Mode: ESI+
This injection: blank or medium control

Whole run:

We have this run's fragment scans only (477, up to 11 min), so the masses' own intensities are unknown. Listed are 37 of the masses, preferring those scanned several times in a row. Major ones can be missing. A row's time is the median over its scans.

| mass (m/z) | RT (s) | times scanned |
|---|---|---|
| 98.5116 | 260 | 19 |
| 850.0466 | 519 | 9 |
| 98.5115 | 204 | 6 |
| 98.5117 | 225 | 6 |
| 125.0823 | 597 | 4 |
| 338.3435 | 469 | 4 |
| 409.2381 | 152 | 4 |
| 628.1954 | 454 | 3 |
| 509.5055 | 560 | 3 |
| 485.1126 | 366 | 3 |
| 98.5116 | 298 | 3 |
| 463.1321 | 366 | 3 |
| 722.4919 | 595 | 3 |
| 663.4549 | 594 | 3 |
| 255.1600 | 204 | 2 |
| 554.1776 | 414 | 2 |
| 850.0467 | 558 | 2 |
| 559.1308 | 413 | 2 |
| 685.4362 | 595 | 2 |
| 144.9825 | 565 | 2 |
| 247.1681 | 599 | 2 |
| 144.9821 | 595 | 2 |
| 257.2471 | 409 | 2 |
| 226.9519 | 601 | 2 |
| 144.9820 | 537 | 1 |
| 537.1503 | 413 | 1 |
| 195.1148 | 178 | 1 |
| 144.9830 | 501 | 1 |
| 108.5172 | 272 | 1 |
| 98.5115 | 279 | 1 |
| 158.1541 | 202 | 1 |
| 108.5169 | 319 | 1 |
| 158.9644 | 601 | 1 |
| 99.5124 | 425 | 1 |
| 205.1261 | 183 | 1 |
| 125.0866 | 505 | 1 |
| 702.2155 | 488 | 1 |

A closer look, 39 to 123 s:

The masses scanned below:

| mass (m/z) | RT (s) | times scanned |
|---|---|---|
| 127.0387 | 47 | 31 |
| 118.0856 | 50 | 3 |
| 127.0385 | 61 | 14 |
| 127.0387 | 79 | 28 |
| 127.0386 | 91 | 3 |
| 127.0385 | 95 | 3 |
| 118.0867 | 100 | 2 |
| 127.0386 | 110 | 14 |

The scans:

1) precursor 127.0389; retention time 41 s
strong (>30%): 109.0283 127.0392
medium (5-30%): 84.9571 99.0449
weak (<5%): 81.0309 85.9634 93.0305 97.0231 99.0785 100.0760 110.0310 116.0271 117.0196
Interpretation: Ion formula C6H7O3+; adduct and structure open. This scan alone may not settle the call.
Peak assignments:
- 127.0392 precursor
- 109.0283 C6H5O2+
- 99.0449 C5H7O2+

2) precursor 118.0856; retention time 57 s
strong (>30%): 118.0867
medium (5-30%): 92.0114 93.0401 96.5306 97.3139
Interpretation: Best ion formula, uncertain: C5H12NO2+. This scan alone may not settle the call.

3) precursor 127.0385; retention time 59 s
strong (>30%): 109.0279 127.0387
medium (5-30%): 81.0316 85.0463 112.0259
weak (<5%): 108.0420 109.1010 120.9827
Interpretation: Ion formula C6H7O3+; adduct and structure open.
Peak assignments:
- 127.0387 precursor
- 109.0279 C6H5O2+

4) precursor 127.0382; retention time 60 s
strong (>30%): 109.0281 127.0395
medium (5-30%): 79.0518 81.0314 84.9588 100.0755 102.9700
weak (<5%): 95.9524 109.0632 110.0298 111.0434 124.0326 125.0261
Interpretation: Ion formula C6H7O3+; adduct and structure open.
Peak assignments:
- 127.0395 precursor
- 109.0281 C6H5O2+

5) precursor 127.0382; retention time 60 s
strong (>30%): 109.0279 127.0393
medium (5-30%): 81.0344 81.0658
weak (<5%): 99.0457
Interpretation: Ion formula C6H7O3+; adduct and structure open.
Peak assignments:
- 127.0393 precursor
- 109.0279 C6H5O2+
- 81.0344 C5H5O+

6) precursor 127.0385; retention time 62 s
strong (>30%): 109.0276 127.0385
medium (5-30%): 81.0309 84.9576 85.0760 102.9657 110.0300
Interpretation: Ion formula C6H7O3+; adduct and structure open.
Peak assignments:
- 127.0385 precursor
- 109.0276 C6H5O2+

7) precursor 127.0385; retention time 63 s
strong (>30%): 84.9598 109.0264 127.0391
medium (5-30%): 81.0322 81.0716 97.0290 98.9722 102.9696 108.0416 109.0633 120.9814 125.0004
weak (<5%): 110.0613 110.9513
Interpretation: Ion formula C6H7O3+; adduct and structure open. This scan alone may not settle the call.

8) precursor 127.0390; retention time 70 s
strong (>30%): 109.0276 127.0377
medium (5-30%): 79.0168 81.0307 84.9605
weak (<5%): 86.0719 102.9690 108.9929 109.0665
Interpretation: Ion formula C6H7O3+; adduct and structure open.
Peak assignments:
- 127.0377 precursor
- 109.0276 C6H5O2+
- 79.0168 C5H3O+

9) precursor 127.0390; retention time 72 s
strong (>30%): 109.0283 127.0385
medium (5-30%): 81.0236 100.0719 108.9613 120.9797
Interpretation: Ion formula C6H7O3+; adduct and structure open.
Peak assignments:
- 127.0385 precursor
- 109.0283 C6H5O2+

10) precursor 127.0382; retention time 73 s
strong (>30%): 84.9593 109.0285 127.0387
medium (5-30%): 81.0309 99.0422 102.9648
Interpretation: Ion formula C6H7O3+; adduct and structure open.
Peak assignments:
- 127.0387 precursor
- 109.0285 C6H5O2+

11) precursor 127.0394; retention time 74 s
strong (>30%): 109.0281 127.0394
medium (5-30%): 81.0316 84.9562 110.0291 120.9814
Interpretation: Ion formula C6H7O3+; adduct and structure open.
Peak assignments:
- 127.0394 precursor
- 109.0281 C6H5O2+

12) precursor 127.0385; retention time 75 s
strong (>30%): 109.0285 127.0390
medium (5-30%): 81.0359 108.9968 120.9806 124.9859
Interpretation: Ion formula C6H7O3+; adduct and structure open.
Peak assignments:
- 127.0390 precursor
- 109.0285 C6H5O2+

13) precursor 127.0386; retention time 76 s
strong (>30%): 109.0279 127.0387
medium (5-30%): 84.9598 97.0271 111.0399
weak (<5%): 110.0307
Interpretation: Ion formula C6H7O3+; adduct and structure open.
Peak assignments:
- 127.0387 precursor
- 109.0279 C6H5O2+

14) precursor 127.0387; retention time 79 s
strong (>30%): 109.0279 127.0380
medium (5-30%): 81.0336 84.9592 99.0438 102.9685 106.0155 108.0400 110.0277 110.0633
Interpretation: Ion formula C6H7O3+; adduct and structure open.
Peak assignments:
- 127.0380 precursor
- 109.0279 C6H5O2+
- 99.0438 C5H7O2+
- 81.0336 C5H5O+

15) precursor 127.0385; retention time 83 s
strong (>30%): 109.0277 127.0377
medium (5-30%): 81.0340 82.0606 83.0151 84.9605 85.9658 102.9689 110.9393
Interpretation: Ion formula C6H7O3+; adduct and structure open.
Peak assignments:
- 127.0377 precursor
- 109.0277 C6H5O2+
- 81.0340 C5H5O+

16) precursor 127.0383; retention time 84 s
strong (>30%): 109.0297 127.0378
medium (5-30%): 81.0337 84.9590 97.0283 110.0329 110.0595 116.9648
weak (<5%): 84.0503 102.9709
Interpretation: Ion formula C6H7O3+; adduct and structure open. This scan alone may not settle the call.

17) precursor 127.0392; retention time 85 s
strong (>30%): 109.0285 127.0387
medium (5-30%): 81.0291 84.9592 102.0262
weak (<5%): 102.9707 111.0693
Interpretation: Ion formula C6H7O3+; adduct and structure open.
Peak assignments:
- 127.0387 precursor
- 109.0285 C6H5O2+

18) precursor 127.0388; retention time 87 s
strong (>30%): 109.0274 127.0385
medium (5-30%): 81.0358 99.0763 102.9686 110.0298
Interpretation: Ion formula C6H7O3+; adduct and structure open.
Peak assignments:
- 127.0385 precursor
- 109.0274 C6H5O2+

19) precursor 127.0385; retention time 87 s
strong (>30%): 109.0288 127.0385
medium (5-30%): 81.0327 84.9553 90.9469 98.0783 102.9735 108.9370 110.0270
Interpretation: Ion formula C6H7O3+; adduct and structure open.
Peak assignments:
- 127.0385 precursor
- 109.0288 C6H5O2+
- 81.0327 C5H5O+

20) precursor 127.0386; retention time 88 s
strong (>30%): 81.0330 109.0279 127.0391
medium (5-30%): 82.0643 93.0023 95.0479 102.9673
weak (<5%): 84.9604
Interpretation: Ion formula C6H7O3+; adduct and structure open.
Peak assignments:
- 127.0391 precursor
- 109.0279 C6H5O2+
- 81.0330 C5H5O+

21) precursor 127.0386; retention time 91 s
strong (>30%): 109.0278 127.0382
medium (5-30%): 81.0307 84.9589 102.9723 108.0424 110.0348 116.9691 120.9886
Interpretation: Ion formula C6H7O3+; adduct and structure open.
Peak assignments:
- 127.0382 precursor
- 109.0278 C6H5O2+

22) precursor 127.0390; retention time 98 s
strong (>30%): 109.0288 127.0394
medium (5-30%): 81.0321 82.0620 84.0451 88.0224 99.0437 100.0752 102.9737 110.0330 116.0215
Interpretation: Ion formula C6H7O3+; adduct and structure open.
Peak assignments:
- 127.0394 precursor
- 109.0288 C6H5O2+
- 99.0437 C5H7O2+

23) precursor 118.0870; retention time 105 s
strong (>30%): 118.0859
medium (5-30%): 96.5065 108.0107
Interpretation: Best ion formula, uncertain: C5H12NO2+. This scan alone may not settle the call.

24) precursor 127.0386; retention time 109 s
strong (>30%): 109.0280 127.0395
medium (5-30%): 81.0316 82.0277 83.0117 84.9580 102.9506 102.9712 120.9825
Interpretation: Ion formula C6H7O3+; adduct and structure open.
Peak assignments:
- 127.0395 precursor
- 109.0280 C6H5O2+
- 83.0117 C4H3O2+

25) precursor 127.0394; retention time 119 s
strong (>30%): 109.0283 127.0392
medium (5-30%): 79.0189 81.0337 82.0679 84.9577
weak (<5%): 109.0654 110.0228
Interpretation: Ion formula C6H7O3+; adduct and structure open.
Peak assignments:
- 127.0392 precursor
- 109.0283 C6H5O2+
- 81.0337 C5H5O+

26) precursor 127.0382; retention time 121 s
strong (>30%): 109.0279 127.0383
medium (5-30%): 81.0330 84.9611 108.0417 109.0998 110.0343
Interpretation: Ion formula C6H7O3+; adduct and structure open.
Peak assignments:
- 127.0383 precursor
- 109.0279 C6H5O2+
- 81.0330 C5H5O+

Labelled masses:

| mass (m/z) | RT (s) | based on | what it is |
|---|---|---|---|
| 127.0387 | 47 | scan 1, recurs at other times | probably C6H7O3+ (perhaps background, or a peak's tail) |
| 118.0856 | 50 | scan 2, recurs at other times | tentatively C5H12NO2+ (perhaps background, or a peak's tail) |
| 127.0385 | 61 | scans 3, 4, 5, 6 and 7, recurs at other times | C6H7O3+ (perhaps background, or a peak's tail) |
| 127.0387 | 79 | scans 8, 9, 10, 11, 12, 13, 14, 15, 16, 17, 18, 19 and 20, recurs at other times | C6H7O3+ (perhaps background, or a peak's tail) |
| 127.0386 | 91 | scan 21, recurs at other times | C6H7O3+ (perhaps background, or a peak's tail) |
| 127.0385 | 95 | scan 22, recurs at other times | C6H7O3+ (perhaps background, or a peak's tail) |
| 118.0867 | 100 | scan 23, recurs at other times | tentatively C5H12NO2+ (perhaps background, or a peak's tail) |
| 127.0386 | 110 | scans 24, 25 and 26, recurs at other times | C6H7O3+ (perhaps background, or a peak's tail) |